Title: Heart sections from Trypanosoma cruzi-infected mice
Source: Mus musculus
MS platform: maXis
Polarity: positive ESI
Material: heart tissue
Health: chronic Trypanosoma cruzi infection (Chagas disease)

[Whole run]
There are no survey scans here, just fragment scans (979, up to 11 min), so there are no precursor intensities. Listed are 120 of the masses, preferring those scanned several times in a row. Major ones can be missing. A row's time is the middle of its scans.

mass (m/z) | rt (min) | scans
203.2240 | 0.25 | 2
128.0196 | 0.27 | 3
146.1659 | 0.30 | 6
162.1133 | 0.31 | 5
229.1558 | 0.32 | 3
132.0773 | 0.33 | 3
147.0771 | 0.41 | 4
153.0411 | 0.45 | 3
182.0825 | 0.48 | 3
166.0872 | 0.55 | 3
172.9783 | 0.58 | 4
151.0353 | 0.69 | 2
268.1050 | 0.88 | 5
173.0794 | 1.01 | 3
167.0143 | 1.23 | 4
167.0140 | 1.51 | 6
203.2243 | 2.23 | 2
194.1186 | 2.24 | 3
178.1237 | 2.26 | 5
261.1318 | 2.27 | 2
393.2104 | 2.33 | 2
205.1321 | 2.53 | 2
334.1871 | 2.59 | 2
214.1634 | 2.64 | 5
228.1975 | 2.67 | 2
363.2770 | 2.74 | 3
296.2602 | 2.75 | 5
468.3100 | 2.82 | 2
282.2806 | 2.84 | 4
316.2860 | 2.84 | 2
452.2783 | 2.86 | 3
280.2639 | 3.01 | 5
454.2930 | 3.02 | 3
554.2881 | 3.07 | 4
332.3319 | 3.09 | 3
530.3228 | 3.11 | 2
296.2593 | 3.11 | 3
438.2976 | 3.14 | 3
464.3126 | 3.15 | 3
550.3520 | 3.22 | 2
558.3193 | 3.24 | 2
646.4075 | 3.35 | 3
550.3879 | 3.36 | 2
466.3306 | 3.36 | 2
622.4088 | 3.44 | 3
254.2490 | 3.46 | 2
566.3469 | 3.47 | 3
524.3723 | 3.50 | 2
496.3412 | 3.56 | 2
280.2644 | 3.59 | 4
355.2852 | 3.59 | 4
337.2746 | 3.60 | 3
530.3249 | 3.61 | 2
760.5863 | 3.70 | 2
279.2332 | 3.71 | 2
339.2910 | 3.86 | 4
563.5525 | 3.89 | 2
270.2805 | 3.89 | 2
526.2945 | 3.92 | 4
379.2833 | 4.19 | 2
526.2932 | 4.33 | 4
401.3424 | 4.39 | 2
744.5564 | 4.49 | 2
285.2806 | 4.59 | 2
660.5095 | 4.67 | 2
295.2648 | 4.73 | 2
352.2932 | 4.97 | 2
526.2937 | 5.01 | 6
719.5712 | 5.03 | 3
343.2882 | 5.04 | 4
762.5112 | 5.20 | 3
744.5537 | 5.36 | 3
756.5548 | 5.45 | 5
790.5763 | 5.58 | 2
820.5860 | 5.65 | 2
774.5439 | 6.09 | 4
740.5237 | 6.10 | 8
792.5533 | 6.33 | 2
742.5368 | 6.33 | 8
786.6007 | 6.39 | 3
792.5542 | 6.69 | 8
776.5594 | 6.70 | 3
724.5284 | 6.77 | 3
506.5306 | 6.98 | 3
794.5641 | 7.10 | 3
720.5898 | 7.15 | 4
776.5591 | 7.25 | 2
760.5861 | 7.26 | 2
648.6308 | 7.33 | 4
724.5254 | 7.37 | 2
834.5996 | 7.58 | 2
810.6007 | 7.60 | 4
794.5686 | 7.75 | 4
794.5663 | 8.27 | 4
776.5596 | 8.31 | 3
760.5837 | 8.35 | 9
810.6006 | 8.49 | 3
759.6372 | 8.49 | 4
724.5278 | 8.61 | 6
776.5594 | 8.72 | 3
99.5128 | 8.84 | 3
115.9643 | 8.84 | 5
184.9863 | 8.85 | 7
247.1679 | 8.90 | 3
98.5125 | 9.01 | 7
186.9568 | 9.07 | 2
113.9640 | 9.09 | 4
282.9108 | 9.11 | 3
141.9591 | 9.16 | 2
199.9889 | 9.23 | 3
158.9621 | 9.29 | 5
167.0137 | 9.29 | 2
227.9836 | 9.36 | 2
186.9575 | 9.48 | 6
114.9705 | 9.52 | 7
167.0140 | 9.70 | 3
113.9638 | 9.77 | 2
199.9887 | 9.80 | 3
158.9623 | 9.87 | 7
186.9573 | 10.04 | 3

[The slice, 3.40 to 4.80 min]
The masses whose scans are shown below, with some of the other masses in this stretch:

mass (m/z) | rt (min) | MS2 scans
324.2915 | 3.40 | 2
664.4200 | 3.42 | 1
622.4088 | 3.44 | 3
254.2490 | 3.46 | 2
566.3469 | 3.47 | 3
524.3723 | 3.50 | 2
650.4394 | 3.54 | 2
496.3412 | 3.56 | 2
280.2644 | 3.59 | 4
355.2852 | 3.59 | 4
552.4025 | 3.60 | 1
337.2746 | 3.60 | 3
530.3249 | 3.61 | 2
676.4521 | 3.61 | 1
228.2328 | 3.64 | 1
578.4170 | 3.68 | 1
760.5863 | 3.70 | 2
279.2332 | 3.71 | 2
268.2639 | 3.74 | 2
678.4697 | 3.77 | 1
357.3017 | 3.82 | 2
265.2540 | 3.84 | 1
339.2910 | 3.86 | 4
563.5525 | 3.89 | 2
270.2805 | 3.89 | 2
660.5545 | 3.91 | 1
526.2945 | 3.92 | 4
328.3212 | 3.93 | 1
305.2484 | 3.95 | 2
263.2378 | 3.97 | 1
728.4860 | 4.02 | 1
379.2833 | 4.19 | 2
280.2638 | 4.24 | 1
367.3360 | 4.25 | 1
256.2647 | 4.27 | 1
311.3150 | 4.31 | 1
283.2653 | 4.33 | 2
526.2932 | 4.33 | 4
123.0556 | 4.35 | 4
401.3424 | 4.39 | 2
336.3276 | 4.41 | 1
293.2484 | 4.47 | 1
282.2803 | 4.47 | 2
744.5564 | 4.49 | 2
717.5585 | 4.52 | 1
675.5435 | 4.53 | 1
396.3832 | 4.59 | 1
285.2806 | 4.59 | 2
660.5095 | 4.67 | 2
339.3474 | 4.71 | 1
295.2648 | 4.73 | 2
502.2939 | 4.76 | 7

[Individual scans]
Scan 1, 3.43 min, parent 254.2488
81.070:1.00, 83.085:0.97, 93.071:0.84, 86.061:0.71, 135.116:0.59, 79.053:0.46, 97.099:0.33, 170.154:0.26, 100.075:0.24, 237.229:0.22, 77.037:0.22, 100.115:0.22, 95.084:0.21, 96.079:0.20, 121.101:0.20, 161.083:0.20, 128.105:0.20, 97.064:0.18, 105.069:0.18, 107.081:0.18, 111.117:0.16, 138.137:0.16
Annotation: Tentative composition C16H32NO+. Estimated probability 0.57.
Fragment ions: m/z 170.154 C10H20NO+ (C6H12 lost); m/z 135.116 C10H15+; m/z 121.101 C9H13+; m/z 111.117 C8H15+ (C8H17NO lost); m/z 105.069 C8H9+; m/z 100.075 C5H10NO+ (C11H22 lost); m/z 97.064 C6H9O+ (C10H23N lost); m/z 96.079 C6H10N+ (C10H22O lost); m/z 95.084 C7H11+ (C9H21NO lost); m/z 93.071 C7H9+; m/z 86.061 C4H8NO+ (C12H24 lost); m/z 83.085 C6H11+ (C10H21NO lost); m/z 81.070 C6H9+ (C10H23NO lost); m/z 79.053 C6H7+; m/z 77.037 C6H5+

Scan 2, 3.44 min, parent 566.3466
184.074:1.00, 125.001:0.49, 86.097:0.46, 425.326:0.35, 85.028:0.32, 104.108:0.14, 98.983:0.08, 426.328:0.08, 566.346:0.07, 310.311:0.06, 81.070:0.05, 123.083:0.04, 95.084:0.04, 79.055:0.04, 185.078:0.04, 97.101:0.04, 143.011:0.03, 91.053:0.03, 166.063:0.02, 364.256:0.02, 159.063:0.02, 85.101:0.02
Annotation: Ion formula C27H53NO9P+; adduct and structure open. Estimated probability 0.95.
Fragment ions: m/z 425.326 C25H45O5+ (C2H8NO4P lost); m/z 310.311 C20H40NO+; m/z 104.108 C5H14NO+; m/z 98.983 H4O4P+; m/z 86.097 C5H12N+; m/z 85.028 C4H5O2+; m/z 81.070 C6H9+

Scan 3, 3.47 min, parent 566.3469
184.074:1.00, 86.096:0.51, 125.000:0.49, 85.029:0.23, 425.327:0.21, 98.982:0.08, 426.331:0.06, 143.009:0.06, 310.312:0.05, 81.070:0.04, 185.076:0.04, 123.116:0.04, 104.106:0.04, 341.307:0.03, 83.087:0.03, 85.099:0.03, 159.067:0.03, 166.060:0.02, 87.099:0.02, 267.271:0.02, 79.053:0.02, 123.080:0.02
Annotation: Ion formula C27H53NO9P+; adduct and structure open. Estimated probability 0.95. Class: Glycerophospholipids.
Fragment ions: m/z 425.327 C25H45O5+ (C2H8NO4P lost); m/z 310.312 C20H40NO+; m/z 86.096 C5H12N+; m/z 85.029 C4H5O2+; m/z 81.070 C6H9+

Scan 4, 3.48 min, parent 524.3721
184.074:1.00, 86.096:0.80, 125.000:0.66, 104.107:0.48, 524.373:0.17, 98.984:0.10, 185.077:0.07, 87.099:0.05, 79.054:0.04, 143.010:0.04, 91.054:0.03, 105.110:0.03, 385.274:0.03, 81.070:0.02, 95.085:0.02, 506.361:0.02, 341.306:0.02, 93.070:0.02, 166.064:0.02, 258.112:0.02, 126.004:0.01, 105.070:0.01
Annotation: [M+H]+ of LPC 18:0, C26H54NO7P (rule-based lipid annotation). The spectrum gives chain length, not branching or attachment site.
Fragment ions: m/z 524.373 C26H55NO7P+ (precursor); m/z 104.107 C5H14NO+; m/z 98.984 H4O4P+; m/z 86.096 C5H12N+; m/z 79.054 C6H7+

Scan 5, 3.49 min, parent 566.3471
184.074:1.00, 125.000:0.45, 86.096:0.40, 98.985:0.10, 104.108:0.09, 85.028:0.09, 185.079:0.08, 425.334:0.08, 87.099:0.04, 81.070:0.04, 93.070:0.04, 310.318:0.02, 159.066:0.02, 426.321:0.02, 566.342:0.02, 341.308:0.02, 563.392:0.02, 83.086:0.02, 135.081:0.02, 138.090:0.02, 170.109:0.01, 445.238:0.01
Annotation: Ion formula C27H53NO9P+; adduct and structure open. Estimated probability 0.97. Class: Glycerophospholipids.
Fragment ions: m/z 566.342 C27H53NO9P+ (precursor); m/z 104.108 C5H14NO+; m/z 98.985 H4O4P+; m/z 86.096 C5H12N+; m/z 85.028 C4H5O2+; m/z 81.070 C6H9+

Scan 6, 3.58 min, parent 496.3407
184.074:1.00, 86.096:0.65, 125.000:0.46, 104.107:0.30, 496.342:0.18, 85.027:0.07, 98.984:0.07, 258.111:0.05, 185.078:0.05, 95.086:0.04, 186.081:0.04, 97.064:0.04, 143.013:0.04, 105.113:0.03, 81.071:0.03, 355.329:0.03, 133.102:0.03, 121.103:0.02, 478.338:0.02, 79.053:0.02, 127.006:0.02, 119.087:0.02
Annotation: LPC 16:0, C24H50NO7P, [M+H]+; lysophosphatidylcholine by its class-specific fragments.
Fragment ions: m/z 496.342 C24H51NO7P+ (precursor); m/z 104.107 C5H14NO+; m/z 98.984 H4O4P+; m/z 95.086 C7H11+; m/z 86.096 C5H12N+; m/z 85.027 C4H5O2+

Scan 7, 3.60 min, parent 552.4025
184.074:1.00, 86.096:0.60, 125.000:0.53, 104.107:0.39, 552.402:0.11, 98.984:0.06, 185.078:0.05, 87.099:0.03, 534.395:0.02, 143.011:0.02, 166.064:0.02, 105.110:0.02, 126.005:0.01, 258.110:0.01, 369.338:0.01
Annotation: [M+H]+ of LPC 20:0, C28H58NO7P (rule-based lipid annotation). The spectrum gives chain length, not branching or attachment site.
Fragment ions: m/z 552.402 C28H59NO7P+ (precursor); m/z 104.107 C5H14NO+; m/z 98.984 H4O4P+; m/z 86.096 C5H12N+

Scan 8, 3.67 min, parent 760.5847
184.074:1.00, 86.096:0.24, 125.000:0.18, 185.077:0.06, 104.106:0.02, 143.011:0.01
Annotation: phosphatidylcholine; PC 34:1; C42H82NO8P; [M+H]+. Only the total of carbons and double bonds is known.
Fragment ions: m/z 86.096 C5H12N+

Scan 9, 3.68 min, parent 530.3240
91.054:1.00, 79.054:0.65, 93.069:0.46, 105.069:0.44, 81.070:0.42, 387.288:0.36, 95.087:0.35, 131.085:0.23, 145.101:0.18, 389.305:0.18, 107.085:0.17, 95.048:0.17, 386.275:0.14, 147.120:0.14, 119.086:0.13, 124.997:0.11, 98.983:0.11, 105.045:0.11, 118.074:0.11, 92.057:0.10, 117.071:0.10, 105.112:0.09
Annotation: Ion formula C27H49NO7P+; adduct and structure open. Estimated probability 0.99. Class: Glycerophospholipids.
Fragment ions: m/z 389.305 C25H41O3+ (C2H8NO4P lost); m/z 387.288 C25H39O3+; m/z 145.101 C11H13+; m/z 131.085 C10H11+; m/z 119.086 C9H11+; m/z 117.071 C9H9+; m/z 107.085 C8H11+; m/z 105.069 C8H9+; m/z 98.983 H4O4P+; m/z 95.087 C7H11+; m/z 95.048 C6H7O+; m/z 93.069 C7H9+; m/z 91.054 C7H7+; m/z 81.070 C6H9+; m/z 79.054 C6H7+

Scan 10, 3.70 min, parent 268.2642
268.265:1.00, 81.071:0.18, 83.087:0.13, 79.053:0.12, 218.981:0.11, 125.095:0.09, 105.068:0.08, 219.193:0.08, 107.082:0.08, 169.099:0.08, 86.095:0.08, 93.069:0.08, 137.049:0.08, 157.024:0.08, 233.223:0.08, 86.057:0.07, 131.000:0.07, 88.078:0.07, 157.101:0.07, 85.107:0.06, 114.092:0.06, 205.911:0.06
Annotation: Tentative composition C17H34NO+.

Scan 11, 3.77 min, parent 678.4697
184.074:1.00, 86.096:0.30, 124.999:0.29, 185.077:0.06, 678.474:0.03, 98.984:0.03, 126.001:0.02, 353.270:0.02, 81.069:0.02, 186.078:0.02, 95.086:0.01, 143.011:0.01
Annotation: Ion formula C35H69NO9P+; adduct and structure open. Estimated probability 0.98.
Fragment ions: m/z 678.474 C35H69NO9P+ (precursor); m/z 86.096 C5H12N+

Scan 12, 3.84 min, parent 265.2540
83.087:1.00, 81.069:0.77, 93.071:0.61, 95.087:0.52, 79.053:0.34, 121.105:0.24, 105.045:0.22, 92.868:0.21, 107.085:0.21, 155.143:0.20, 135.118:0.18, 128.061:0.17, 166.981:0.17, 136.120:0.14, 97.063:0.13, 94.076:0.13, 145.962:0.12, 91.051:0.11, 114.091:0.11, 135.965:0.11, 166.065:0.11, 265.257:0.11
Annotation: Tentative composition C18H33O+. Possibly formed in the source. Estimated probability 0.83.
Fragment ions: m/z 155.143 C10H19O+ (C8H14 lost); m/z 135.118 C10H15+ (C8H18O lost); m/z 107.085 C8H11+ (C10H22O lost); m/z 97.063 C6H9O+ (C12H24 lost); m/z 95.087 C7H11+ (C11H22O lost); m/z 93.071 C7H9+ (C11H24O lost); m/z 83.087 C6H11+ (C12H22O lost); m/z 81.069 C6H9+ (C12H24O lost); m/z 79.053 C6H7+ (C12H26O lost)

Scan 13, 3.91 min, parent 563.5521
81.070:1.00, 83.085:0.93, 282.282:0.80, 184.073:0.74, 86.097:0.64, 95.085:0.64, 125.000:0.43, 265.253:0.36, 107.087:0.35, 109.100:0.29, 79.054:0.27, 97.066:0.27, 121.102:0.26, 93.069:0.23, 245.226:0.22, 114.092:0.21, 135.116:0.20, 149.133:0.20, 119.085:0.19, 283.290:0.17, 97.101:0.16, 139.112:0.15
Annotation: Possibly a dimer of the ion at 282.282. Low-mass fragments fit 149.133 C11H17+, 121.102 C9H13+, 107.087 C8H11+, 97.101 C7H13+, 86.097 C5H12N+, 83.085 C6H11+. Tentative formulas, best first: C36H71N2O2+, score 0.20. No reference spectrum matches.

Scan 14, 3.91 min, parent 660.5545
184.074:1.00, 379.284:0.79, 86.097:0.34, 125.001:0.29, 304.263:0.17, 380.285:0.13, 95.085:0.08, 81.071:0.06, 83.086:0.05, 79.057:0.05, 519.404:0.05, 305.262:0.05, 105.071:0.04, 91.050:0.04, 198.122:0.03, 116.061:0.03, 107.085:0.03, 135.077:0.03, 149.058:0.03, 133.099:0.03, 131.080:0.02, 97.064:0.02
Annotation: Low-mass fragments fit 86.097 C5H12N+, 83.086 C6H11+, 81.071 C6H9+. No formula scored well. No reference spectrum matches.

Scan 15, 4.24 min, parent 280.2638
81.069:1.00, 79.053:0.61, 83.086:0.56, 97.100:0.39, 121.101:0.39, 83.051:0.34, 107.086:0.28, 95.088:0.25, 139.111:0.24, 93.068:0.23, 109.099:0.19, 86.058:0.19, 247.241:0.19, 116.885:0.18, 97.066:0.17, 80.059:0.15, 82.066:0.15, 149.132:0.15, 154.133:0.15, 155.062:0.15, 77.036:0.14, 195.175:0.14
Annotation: Tentative composition C18H34NO+. Estimated probability 0.66.
Fragment ions: m/z 195.175 C13H23O+ (C5H11N lost); m/z 149.132 C11H17+ (C7H17NO lost); m/z 139.111 C9H15O+ (C9H19N lost); m/z 121.101 C9H13+ (C9H21NO lost); m/z 107.086 C8H11+ (C10H23NO lost); m/z 97.100 C7H13+ (C11H21NO lost); m/z 97.066 C6H9O+ (C12H25N lost); m/z 83.086 C6H11+ (C12H23NO lost); m/z 83.051 C5H7O+ (C13H27N lost); m/z 82.066 C5H8N+ (C13H26O lost); m/z 81.069 C6H9+ (C12H25NO lost); m/z 79.053 C6H7+

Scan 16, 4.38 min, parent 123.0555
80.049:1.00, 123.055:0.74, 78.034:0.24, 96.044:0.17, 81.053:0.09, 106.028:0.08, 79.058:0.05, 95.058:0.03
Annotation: [M+H]+ of C6H6N2O: Nicotinamide, NC(=O)c1cccnc1. Estimated probability 0.90.
Possible structures for C6H6N2O [M+H]+ (probability): Nicotinamide, NC(=O)c1cccnc1: 90%; other: 10%
Fragment ions: m/z 123.055 C6H7N2O+ (precursor); m/z 106.028 C6H4NO+ (NH3 lost); m/z 96.044 C5H6NO+ (HCN lost); m/z 80.049 C5H6N+ (HNCO lost); m/z 78.034 C5H4N+ (CH3NO lost)

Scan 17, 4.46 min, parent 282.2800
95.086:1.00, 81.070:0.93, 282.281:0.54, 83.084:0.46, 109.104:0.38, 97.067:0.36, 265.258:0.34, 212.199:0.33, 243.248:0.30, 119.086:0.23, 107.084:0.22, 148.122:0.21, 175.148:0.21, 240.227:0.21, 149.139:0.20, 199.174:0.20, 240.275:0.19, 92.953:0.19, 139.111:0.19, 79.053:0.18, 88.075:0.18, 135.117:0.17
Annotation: Ion formula C18H36NO+; adduct and structure open. Estimated probability 0.96.
Fragment ions: m/z 282.281 C18H36NO+ (precursor); m/z 212.199 C13H26NO+ (C5H10 lost); m/z 139.111 C9H15O+ (C9H21N lost); m/z 135.117 C10H15+; m/z 119.086 C9H11+; m/z 95.086 C7H11+ (C11H25NO lost); m/z 88.075 C4H10NO+ (C14H26 lost); m/z 83.084 C6H11+ (C12H25NO lost); m/z 81.070 C6H9+; m/z 79.053 C6H7+

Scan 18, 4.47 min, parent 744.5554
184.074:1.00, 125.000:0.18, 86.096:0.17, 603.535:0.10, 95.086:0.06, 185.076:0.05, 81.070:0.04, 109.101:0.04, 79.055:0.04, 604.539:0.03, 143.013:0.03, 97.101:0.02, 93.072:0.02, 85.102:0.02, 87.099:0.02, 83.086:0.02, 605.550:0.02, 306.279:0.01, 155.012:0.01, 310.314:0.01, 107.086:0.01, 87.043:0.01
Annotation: Ion formula C41H79NO8P+; adduct and structure open. Estimated probability 0.99. Class: Glycerophospholipids.
Fragment ions: m/z 603.535 C39H71O4+ (C2H8NO4P lost); m/z 95.086 C7H11+; m/z 86.096 C5H12N+; m/z 81.070 C6H9+

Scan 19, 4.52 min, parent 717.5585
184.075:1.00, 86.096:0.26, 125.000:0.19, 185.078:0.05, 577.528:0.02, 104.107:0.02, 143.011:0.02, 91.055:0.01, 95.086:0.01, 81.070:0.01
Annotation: Tentative composition C39H78N2O7P+.
Fragment ions: m/z 86.096 C5H12N+

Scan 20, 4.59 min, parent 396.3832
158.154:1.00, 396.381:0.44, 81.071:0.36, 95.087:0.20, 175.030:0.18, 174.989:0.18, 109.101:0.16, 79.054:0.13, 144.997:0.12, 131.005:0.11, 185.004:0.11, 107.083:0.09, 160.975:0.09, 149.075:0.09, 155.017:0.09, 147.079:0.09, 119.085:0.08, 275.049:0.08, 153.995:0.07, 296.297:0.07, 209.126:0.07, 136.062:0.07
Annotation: Tentative composition C25H50NO2+. Estimated probability 0.57.
Fragment ions: m/z 396.381 C25H50NO2+ (precursor); m/z 296.297 C19H38NO+ (C6H12O lost); m/z 158.154 C9H20NO+; m/z 119.085 C9H11+; m/z 109.101 C8H13+; m/z 95.087 C7H11+; m/z 81.071 C6H9+; m/z 79.054 C6H7+

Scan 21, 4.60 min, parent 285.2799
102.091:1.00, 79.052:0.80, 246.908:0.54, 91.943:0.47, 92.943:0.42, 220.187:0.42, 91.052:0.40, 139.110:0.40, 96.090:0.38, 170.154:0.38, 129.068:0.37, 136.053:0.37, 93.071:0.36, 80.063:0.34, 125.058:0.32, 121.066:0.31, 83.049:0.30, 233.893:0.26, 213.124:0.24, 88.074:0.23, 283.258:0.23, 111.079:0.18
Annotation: Tentative composition C18H37O2+. A better scan would help confirm this.

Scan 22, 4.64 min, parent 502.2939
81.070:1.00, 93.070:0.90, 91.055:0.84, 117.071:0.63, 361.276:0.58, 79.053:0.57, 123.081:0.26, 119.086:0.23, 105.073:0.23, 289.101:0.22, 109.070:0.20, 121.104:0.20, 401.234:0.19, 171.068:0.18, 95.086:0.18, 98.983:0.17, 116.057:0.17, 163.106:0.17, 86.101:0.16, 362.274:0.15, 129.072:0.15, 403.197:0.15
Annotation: Lipid: LPE 20:4 (C25H44NO7P, [M+H]+).
Fragment ions: m/z 361.276 C23H37O3+ (C2H8NO4P lost); m/z 123.081 C8H11O+; m/z 119.086 C9H11+; m/z 117.071 C9H9+; m/z 98.983 H4O4P+; m/z 95.086 C7H11+; m/z 93.070 C7H9+; m/z 91.055 C7H7+; m/z 81.070 C6H9+; m/z 79.053 C6H7+

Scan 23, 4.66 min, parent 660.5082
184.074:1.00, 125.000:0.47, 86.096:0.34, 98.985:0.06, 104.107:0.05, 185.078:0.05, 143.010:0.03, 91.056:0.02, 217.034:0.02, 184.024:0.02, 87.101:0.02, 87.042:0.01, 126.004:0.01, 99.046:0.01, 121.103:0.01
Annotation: Low-mass fragments fit 104.107 C5H14NO+, 86.096 C5H12N+. No formula scored well. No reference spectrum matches.

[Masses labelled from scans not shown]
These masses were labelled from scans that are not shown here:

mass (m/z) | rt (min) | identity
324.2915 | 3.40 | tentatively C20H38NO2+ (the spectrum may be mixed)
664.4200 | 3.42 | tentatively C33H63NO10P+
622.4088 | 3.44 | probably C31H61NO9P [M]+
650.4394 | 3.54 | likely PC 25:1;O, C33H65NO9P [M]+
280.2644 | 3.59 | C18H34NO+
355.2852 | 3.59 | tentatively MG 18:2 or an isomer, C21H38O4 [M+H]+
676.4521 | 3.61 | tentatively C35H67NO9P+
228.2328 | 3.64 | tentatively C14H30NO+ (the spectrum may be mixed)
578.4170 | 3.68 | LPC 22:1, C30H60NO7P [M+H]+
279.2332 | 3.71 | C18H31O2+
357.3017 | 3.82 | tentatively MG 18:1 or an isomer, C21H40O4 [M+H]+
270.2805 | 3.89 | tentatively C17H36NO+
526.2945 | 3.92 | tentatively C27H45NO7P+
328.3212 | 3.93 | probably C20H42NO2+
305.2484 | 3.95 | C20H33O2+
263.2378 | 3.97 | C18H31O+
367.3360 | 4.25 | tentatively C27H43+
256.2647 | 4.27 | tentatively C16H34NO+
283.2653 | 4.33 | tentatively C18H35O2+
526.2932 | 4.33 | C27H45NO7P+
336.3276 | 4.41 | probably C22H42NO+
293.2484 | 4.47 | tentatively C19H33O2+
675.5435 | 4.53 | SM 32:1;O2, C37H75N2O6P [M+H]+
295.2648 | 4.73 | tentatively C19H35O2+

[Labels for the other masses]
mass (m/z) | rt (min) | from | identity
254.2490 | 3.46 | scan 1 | tentatively C16H32NO+
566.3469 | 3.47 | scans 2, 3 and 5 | C27H53NO9P+
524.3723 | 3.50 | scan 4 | LPC 18:0, C26H54NO7P [M+H]+
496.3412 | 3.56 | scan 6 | LPC 16:0, C24H50NO7P [M+H]+
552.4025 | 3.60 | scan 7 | LPC 20:0, C28H58NO7P [M+H]+
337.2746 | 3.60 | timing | probably [M+H-H2O]+ of the molecule that gives 355.2852 (tentatively MG 18:2 or an isomer)
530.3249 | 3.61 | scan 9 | C27H49NO7P+
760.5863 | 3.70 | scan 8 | PC 34:1, C42H82NO8P [M+H]+
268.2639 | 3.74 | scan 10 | tentatively C17H34NO+
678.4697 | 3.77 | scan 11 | C35H69NO9P+
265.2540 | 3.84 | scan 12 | tentatively C18H33O+
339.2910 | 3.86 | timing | probably [M+H-H2O]+ of the molecule that gives 357.3017 (tentatively MG 18:1 or an isomer)
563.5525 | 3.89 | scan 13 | unassigned
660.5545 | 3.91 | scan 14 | unassigned
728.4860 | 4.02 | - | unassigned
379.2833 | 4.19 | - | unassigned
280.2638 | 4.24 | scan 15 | tentatively C18H34NO+
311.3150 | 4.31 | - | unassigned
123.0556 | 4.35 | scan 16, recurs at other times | Nicotinamide, C6H6N2O [M+H]+ (perhaps background, or a peak's tail)
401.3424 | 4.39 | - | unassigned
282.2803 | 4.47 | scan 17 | C18H36NO+
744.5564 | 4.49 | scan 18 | C41H79NO8P+
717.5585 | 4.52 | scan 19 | tentatively C39H78N2O7P+
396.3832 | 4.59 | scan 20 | tentatively C25H50NO2+
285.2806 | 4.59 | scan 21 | tentatively C18H37O2+
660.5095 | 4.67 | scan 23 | unassigned
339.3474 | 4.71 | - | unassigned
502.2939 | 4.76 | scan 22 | LPE 20:4, C25H44NO7P [M+H]+

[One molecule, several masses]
- At 3.59 min, 2 masses probably come from one molecule, tentatively MG 18:2 or an isomer (C21H38O4): 355.2852 [M+H]+ and 337.2746 [M+H-H2O]+.
- At 3.82 min, 2 masses probably come from one molecule, tentatively MG 18:1 or an isomer (C21H40O4): 357.3017 [M+H]+ and 339.2910 [M+H-H2O]+.